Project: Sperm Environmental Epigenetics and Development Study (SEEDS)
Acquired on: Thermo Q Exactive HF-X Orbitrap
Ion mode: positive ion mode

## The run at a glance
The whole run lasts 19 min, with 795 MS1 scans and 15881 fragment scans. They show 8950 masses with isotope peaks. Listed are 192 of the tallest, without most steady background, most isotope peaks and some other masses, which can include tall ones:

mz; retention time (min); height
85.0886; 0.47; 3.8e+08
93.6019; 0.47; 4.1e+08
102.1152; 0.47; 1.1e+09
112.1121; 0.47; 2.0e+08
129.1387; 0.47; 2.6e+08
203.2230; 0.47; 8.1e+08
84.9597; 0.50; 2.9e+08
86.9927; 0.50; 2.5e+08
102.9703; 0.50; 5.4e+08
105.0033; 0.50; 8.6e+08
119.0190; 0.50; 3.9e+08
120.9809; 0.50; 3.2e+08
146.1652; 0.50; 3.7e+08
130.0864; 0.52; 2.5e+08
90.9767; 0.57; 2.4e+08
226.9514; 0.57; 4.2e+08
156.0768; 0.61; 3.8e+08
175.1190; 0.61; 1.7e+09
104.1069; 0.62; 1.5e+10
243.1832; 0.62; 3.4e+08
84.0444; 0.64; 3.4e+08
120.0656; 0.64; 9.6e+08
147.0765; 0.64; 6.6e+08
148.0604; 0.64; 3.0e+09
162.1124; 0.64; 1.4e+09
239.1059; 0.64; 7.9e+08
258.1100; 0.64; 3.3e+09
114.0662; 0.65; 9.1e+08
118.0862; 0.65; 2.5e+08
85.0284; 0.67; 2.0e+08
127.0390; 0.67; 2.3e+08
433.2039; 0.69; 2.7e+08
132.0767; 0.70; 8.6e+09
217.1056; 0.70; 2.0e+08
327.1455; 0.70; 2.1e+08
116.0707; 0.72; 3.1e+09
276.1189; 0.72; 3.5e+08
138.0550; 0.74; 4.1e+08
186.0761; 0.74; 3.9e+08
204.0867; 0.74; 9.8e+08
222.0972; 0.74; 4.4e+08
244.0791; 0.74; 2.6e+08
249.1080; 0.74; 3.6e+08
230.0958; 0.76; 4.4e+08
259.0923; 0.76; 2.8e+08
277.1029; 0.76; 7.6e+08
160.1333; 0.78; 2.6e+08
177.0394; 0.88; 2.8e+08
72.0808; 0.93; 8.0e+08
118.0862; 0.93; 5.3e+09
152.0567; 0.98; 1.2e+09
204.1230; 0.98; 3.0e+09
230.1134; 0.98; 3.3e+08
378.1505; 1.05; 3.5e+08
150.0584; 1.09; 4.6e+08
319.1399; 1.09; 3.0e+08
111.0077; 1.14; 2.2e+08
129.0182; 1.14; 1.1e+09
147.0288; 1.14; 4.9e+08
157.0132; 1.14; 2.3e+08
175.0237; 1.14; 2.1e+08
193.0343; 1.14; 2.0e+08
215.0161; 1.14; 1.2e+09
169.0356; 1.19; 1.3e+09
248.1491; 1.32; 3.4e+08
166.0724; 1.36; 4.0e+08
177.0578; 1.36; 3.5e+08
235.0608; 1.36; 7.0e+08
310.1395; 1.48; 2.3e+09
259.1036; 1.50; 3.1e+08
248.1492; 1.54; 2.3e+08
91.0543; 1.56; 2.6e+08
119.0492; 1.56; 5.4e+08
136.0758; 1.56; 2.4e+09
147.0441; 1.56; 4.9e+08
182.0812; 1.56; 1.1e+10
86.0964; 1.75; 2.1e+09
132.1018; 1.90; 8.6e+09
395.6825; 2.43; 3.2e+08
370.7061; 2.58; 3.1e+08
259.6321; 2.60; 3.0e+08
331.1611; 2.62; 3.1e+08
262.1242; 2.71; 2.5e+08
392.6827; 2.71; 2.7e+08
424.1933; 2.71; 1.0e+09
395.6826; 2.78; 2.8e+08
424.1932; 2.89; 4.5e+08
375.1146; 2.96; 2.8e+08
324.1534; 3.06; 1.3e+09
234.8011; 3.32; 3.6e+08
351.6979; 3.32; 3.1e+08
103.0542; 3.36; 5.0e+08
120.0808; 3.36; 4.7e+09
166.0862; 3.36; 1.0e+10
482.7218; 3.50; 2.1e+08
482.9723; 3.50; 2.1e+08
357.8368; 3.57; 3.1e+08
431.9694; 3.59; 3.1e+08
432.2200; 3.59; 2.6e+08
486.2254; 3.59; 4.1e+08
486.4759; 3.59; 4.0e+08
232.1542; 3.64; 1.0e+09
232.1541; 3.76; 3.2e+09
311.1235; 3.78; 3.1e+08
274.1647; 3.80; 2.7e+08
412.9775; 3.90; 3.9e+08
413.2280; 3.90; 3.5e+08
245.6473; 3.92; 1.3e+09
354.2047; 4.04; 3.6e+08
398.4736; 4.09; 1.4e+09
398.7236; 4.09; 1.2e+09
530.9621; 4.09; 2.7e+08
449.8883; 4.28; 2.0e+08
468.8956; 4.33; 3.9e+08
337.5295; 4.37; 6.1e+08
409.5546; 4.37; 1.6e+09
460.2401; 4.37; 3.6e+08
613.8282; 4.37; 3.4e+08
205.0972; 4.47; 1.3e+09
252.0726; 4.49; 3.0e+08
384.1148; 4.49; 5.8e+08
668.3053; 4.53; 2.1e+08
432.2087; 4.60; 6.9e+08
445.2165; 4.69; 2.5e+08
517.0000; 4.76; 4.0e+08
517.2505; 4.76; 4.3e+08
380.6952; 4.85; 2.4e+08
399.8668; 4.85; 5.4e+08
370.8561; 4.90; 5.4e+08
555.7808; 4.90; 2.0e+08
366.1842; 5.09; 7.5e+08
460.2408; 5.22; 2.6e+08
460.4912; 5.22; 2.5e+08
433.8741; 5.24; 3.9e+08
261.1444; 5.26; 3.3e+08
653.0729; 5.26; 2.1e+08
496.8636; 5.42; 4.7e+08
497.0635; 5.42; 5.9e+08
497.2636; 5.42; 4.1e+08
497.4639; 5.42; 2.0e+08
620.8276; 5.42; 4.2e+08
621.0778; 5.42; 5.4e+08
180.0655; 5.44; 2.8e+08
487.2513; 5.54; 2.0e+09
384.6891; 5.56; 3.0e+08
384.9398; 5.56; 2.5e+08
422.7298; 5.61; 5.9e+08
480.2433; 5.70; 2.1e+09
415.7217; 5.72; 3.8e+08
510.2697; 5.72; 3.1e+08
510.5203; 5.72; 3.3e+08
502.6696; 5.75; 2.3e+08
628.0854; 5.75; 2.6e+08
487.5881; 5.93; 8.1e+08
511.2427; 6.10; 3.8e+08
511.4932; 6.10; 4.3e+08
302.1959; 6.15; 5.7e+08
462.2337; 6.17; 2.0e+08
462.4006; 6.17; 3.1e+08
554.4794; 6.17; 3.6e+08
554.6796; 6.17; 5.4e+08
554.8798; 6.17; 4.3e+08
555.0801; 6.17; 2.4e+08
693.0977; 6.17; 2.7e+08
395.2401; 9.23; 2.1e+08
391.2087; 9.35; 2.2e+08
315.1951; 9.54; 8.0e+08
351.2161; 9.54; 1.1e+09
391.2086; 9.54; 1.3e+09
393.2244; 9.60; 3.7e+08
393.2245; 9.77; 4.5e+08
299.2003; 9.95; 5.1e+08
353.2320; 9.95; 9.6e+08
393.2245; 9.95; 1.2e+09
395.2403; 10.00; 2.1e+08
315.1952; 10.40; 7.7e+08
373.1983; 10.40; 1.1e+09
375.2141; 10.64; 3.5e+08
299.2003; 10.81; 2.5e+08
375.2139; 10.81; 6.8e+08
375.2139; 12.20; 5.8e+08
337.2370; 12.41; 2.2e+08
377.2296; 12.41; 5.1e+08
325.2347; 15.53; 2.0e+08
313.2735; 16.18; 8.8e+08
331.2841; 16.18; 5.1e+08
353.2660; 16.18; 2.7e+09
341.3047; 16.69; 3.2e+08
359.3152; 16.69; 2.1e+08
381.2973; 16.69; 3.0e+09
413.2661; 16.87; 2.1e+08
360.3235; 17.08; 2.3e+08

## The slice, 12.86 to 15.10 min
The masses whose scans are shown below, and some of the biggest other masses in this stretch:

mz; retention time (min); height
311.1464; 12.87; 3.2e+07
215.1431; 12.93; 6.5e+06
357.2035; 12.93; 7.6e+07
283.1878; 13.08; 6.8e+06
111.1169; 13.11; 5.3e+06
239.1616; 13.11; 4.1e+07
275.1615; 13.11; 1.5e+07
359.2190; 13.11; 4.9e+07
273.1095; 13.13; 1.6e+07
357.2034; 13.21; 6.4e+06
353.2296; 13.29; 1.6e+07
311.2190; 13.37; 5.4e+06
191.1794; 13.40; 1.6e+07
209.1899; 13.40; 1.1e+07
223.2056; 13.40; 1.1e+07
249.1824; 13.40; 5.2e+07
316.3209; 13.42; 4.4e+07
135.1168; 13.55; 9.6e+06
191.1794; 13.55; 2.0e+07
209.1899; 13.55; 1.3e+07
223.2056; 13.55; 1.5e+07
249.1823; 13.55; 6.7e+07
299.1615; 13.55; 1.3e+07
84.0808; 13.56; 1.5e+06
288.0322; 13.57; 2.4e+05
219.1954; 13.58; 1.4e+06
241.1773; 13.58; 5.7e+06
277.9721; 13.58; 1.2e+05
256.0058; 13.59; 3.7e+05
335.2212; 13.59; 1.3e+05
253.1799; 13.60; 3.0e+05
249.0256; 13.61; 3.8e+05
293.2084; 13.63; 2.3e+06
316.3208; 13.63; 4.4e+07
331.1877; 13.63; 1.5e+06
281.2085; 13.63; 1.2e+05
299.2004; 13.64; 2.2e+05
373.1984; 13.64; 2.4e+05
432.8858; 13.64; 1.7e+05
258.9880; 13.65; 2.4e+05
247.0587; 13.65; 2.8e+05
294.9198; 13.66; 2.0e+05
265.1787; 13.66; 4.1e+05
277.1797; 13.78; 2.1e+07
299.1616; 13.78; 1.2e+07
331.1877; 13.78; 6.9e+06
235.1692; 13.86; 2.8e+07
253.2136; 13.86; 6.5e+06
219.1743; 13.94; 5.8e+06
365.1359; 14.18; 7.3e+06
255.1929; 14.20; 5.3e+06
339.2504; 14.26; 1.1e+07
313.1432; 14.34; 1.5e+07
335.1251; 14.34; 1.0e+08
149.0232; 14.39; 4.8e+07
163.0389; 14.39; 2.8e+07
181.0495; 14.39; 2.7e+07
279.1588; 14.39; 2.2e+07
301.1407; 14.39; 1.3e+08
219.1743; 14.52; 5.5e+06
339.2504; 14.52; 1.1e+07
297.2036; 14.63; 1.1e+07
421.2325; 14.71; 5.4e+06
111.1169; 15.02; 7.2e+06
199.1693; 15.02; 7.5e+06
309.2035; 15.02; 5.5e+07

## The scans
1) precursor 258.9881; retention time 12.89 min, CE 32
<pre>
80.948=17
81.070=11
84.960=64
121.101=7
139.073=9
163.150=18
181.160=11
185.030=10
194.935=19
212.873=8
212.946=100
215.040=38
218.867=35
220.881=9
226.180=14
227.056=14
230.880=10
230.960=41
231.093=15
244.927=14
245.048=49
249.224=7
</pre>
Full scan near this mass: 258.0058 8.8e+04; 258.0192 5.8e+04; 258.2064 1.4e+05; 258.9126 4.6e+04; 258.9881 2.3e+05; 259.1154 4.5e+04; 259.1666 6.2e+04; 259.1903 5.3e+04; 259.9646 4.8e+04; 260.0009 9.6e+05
Likely inorganic or metal-containing ion. The spectrum may be mixed.

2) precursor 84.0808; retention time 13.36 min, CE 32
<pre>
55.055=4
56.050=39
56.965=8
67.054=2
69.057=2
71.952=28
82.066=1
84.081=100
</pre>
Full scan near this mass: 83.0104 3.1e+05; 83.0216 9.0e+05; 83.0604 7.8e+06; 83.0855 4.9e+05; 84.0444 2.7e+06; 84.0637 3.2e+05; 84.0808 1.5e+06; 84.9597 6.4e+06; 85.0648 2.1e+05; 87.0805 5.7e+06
Composition C5H10N+; not identified further.
Assigned peaks:
  84.081 = precursor
  67.054 = C5H7+
  56.050 = C3H6N+
  55.055 = C4H7+
Chance of each structure:
  Prolinol, OCC1CCCN1 as [M+H-H2O]+: 0.18
  piperidin-3-ol, OC1CCCNC1 as [M+H-H2O]+: 0.10
  Tetrahydropyridine, C1=CNCCC1 as [M+H]+: 0.05
  other: 0.67

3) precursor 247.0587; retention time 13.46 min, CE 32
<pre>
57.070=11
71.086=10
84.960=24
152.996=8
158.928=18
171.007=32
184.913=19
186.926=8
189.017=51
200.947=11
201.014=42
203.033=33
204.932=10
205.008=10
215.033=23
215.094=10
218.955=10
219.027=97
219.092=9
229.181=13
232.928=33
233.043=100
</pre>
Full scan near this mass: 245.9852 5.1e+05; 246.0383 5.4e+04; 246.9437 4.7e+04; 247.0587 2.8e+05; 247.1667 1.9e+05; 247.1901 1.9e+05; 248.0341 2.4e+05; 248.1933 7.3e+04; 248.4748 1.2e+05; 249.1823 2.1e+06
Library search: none. No confident formula. Losses from the precursor: C2H4 to 219.027. Fragments with one fitting formula: 57.070 C4H9+. The spectrum may be mixed.

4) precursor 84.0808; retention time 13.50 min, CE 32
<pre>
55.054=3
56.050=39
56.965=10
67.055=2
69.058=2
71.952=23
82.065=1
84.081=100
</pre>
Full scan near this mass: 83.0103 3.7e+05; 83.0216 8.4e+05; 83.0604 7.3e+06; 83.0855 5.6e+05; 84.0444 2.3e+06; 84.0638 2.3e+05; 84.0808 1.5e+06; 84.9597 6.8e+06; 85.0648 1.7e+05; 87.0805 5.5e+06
Composition C5H10N+; not identified further.
Assigned peaks:
  84.081 = precursor
  67.055 = C5H7+
  56.050 = C3H6N+
  55.054 = C4H7+
Chance of each structure:
  Prolinol, OCC1CCCN1 as [M+H-H2O]+: 0.19
  piperidin-3-ol, OC1CCCNC1 as [M+H-H2O]+: 0.10
  Tetrahydropyridine, C1=CNCCC1 as [M+H]+: 0.05
  other: 0.66

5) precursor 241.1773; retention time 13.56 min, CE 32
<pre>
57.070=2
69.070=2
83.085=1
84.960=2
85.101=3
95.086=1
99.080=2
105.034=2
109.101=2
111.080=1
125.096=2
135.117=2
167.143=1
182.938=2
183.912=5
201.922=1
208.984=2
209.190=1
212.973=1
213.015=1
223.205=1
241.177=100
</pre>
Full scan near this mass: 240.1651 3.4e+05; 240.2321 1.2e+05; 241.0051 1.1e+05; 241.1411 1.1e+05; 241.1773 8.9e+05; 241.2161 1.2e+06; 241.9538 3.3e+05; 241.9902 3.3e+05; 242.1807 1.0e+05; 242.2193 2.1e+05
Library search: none. No confident formula. Fragments with one fitting formula: 85.101 C6H13+, 57.070 C4H9+. The spectrum may be mixed.

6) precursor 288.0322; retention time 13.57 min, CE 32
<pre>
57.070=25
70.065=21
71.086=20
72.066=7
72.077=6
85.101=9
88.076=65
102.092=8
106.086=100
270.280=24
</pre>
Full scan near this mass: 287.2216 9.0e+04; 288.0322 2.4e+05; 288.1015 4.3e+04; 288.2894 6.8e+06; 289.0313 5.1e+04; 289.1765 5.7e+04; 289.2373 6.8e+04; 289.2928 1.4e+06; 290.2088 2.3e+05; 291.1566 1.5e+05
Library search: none. No confident formula. Fragments with one fitting formula: 85.101 C6H13+, 71.086 C5H11+, 70.065 C4H8N+, 57.070 C4H9+. The spectrum may be mixed.

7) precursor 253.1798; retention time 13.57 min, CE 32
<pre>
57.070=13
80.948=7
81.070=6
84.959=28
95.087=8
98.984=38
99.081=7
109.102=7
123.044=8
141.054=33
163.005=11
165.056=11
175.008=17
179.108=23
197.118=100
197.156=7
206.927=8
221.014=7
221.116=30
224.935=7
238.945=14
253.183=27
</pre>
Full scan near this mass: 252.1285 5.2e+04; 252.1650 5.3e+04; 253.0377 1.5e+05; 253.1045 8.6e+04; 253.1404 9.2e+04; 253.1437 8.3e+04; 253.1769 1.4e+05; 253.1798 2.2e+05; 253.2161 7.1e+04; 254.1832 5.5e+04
Tentative composition C15H25O3+. The spectrum may be mixed.
Assigned peaks:
  197.118 = C11H17O3+
  179.108 = C11H15O2+
  141.054 = C7H9O3+
  123.044 = C7H7O2+
  109.102 = C8H13+
  99.081 = C6H11O+
  81.070 = C6H9+
  57.070 = C4H9+

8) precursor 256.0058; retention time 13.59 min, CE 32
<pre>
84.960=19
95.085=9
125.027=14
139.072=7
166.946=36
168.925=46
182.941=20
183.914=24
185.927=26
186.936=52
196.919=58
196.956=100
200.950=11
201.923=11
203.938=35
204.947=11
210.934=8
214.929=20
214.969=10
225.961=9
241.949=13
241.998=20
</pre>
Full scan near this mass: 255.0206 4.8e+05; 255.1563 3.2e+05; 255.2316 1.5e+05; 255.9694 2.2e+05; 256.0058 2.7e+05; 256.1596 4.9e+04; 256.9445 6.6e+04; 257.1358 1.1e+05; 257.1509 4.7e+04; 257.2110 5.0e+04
Likely inorganic or metal-containing ion. The spectrum may be mixed.

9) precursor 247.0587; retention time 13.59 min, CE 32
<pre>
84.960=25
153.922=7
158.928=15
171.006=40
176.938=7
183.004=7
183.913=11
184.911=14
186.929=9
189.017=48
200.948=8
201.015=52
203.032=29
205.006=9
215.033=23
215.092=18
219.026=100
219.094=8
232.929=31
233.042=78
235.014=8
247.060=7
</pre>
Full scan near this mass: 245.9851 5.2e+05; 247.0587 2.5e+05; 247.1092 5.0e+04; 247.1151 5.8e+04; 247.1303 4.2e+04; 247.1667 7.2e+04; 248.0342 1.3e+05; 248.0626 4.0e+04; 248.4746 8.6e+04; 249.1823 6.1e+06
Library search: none. No confident formula. Losses from the precursor: C2H4 to 219.026, CH4O to 215.033.

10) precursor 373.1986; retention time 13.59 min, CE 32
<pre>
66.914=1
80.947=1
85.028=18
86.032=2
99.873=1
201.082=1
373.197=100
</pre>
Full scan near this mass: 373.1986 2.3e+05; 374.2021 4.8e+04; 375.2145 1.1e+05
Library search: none. No confident formula. Fragments with one fitting formula: 85.028 C4H5O2+.

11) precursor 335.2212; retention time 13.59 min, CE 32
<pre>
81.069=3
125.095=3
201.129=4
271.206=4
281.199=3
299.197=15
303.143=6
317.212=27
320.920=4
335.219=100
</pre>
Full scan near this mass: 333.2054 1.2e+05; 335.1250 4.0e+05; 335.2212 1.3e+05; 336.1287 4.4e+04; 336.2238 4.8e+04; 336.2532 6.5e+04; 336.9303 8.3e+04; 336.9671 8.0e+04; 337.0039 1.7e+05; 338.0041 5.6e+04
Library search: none. No confident formula. Losses from the precursor: H2O to 317.212. Fragments with one fitting formula: 81.069 C6H9+. The spectrum may be mixed.

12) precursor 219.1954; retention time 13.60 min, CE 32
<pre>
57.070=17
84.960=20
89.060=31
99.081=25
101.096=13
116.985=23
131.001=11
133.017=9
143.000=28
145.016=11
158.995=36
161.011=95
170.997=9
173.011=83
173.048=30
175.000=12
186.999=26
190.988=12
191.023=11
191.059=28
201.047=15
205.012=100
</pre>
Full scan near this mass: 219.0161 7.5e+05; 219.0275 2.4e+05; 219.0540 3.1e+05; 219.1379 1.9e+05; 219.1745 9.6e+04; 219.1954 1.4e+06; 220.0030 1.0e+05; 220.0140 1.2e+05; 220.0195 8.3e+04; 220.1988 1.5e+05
Tentative composition C12H27O3+. This spectrum alone may not be enough to confirm it. Much of the strong signal is not assigned to this ion. The spectrum may be mixed.

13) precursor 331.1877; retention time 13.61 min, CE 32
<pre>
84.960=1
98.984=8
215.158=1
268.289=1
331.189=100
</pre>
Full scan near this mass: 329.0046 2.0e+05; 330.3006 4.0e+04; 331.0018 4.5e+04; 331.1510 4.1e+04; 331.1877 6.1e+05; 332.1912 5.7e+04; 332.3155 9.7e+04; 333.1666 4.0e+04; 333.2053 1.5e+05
Tentative composition C18H28NaO4+.

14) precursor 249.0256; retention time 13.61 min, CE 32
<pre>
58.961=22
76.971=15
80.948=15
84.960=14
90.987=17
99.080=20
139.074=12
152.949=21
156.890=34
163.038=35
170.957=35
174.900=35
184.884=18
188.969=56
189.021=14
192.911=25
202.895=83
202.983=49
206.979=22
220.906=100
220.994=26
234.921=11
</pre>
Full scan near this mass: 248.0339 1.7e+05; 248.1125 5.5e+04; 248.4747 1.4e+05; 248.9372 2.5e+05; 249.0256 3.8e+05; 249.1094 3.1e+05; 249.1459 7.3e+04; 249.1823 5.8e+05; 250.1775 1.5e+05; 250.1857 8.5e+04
Likely inorganic or metal-containing ion. The spectrum may be mixed.

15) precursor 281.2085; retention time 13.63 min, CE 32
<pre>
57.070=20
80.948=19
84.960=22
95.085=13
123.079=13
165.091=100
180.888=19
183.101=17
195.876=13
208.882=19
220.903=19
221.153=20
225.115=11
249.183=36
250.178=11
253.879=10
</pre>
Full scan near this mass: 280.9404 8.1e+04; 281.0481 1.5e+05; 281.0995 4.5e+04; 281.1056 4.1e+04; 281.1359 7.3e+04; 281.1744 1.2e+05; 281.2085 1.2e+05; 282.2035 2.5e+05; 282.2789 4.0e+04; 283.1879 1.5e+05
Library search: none. No confident formula. Losses from the precursor: CH4O to 249.183. Fragments with one fitting formula: 57.070 C4H9+. The spectrum may be mixed.

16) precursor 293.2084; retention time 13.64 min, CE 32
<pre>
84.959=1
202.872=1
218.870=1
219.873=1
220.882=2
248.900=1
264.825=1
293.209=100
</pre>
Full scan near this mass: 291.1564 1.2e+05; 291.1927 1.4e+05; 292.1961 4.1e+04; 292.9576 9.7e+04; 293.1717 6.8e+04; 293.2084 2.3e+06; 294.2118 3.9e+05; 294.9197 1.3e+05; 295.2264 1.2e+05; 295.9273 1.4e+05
Likely inorganic or metal-containing ion.

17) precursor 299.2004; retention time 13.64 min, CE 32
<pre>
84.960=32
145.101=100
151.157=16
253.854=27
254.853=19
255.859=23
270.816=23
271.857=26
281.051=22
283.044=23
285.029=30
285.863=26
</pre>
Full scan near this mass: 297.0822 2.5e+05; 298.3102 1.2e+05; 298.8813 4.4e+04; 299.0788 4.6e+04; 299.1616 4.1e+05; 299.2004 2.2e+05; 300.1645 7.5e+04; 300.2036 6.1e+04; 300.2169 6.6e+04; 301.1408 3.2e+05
Tentative composition C20H27O2+. The spectrum may be mixed.

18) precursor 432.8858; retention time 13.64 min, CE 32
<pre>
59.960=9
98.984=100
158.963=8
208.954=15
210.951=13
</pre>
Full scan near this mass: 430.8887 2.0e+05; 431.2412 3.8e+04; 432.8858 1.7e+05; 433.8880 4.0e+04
Likely inorganic or metal-containing ion.

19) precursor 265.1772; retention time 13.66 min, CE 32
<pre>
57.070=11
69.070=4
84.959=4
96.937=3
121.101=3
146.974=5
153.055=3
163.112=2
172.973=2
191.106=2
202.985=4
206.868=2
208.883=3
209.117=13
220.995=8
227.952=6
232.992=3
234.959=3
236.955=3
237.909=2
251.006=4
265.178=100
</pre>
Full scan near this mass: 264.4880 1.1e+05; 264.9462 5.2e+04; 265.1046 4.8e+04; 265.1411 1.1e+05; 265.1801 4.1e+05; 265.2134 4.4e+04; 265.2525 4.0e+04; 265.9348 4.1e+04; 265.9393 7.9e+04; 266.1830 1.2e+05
Tentative composition C14H26NaO3+. This ion alone may not settle the call. The spectrum may be mixed.

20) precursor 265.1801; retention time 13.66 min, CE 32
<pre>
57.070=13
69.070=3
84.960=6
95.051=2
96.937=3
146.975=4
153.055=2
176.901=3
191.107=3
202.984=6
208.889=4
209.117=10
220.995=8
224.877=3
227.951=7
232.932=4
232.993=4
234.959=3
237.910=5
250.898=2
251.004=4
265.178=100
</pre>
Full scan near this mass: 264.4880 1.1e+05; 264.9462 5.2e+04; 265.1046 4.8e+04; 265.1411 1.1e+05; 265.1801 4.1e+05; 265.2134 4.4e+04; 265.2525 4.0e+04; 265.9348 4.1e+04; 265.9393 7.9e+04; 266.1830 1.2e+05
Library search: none. No confident formula. Losses from the precursor: C4H8 to 209.117. Fragments with one fitting formula: 153.055 C8H9O3+, 69.070 C5H9+, 57.070 C4H9+. The spectrum may be mixed.

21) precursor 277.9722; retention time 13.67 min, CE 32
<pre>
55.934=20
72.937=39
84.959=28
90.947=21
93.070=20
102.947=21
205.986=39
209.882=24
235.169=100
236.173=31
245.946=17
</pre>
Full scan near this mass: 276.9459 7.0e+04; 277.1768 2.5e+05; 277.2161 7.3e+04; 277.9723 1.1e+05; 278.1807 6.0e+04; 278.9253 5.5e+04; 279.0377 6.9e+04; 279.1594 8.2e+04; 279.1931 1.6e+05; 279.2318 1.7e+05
Likely inorganic or metal-containing ion. A better scan would help confirm this.

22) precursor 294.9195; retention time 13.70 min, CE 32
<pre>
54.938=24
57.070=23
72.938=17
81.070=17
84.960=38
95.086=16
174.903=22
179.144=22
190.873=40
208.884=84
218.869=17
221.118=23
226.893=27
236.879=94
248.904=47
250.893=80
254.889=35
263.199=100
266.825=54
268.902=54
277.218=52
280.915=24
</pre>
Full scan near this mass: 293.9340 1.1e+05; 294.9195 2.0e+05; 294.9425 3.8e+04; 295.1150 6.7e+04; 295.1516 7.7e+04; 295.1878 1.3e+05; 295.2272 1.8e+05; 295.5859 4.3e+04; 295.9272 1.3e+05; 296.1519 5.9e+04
Likely inorganic or metal-containing ion. The spectrum may be mixed.

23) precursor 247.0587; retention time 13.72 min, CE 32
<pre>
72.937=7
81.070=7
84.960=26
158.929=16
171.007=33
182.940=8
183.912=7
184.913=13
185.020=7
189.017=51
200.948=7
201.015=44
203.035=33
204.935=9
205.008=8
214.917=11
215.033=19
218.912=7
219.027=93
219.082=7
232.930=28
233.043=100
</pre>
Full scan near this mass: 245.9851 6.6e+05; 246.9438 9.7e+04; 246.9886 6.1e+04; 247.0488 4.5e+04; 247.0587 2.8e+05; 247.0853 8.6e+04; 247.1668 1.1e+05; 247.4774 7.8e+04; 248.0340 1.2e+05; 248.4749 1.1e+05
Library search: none. No confident formula. Losses from the precursor: C2H4 to 219.027. Fragments with one fitting formula: 81.070 C6H9+. The spectrum may be mixed.

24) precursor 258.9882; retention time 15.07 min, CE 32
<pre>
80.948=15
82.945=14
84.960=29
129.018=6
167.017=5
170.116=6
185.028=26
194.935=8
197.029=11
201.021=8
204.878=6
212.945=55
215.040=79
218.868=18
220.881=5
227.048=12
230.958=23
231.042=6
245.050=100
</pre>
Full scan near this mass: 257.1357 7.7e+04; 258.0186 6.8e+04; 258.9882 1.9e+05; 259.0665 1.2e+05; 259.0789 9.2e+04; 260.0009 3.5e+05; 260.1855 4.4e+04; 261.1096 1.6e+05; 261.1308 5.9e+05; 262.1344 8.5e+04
Likely inorganic or metal-containing ion. The spectrum may be mixed.

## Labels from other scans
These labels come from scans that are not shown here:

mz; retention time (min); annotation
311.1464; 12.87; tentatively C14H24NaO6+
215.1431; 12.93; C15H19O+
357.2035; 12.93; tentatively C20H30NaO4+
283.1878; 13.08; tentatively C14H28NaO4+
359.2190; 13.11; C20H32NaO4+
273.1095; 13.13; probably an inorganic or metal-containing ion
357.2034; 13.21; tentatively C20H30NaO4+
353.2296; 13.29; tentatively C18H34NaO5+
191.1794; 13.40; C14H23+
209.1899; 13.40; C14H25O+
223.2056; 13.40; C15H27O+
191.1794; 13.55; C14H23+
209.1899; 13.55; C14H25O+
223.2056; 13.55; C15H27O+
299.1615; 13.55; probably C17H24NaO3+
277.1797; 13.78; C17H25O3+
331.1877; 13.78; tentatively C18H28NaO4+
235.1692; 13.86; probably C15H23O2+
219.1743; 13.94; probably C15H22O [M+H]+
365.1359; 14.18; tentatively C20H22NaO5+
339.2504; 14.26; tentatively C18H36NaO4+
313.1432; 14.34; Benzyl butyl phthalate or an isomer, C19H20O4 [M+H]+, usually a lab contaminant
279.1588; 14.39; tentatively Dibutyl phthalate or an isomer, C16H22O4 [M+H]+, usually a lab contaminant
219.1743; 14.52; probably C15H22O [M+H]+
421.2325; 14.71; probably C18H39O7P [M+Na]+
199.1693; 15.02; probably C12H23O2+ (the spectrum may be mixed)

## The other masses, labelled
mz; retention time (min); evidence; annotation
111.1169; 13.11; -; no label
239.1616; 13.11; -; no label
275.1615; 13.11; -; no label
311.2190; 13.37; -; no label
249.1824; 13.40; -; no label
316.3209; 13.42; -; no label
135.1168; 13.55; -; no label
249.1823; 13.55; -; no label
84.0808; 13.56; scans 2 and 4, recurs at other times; C5H10N+ (perhaps background, or a peak's tail)
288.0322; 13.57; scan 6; no label
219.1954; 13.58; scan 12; tentatively C12H27O3+ (the spectrum may be mixed)
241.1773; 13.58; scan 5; no label
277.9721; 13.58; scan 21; probably an inorganic or metal-containing ion
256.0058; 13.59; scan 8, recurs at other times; probably an inorganic or metal-containing ion (perhaps background, or a peak's tail)
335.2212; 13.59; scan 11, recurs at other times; no label (perhaps background, or a peak's tail)
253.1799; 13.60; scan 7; tentatively C15H25O3+ (the spectrum may be mixed)
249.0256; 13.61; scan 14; probably an inorganic or metal-containing ion
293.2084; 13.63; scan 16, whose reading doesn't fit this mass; no label
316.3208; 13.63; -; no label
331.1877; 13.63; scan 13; tentatively C18H28NaO4+
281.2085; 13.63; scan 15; no label
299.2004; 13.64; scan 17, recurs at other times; tentatively C20H27O2+ (the spectrum may be mixed) (perhaps background, or a peak's tail)
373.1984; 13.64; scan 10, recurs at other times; no label (perhaps background, or a peak's tail)
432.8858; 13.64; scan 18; probably an inorganic or metal-containing ion
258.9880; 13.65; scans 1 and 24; probably an inorganic or metal-containing ion
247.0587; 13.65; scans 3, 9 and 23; no label
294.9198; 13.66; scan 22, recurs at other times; probably an inorganic or metal-containing ion (perhaps background, or a peak's tail)
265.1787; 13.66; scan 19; tentatively C14H26NaO3+ (the spectrum may be mixed)
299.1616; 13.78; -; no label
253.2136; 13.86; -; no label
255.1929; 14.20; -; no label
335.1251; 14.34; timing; probably [M+Na]+ of the molecule that gives 313.1432 (Benzyl butyl phthalate or an isomer), usually a lab contaminant
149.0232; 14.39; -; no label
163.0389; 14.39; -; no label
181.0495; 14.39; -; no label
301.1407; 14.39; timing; probably [M+Na]+ of the molecule that gives 279.1588 (tentatively Dibutyl phthalate or an isomer), usually a lab contaminant
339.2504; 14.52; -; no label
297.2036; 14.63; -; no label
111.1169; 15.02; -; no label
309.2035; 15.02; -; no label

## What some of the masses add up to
- At 14.34 min, 2 masses probably come from one molecule, Benzyl butyl phthalate or an isomer (C19H20O4), usually a lab contaminant: 313.1432 [M+H]+ and 335.1251 [M+Na]+.
- At 14.39 min, 2 masses probably come from one molecule, tentatively Dibutyl phthalate or an isomer (C16H22O4), usually a lab contaminant: 279.1588 [M+H]+ and 301.1407 [M+Na]+.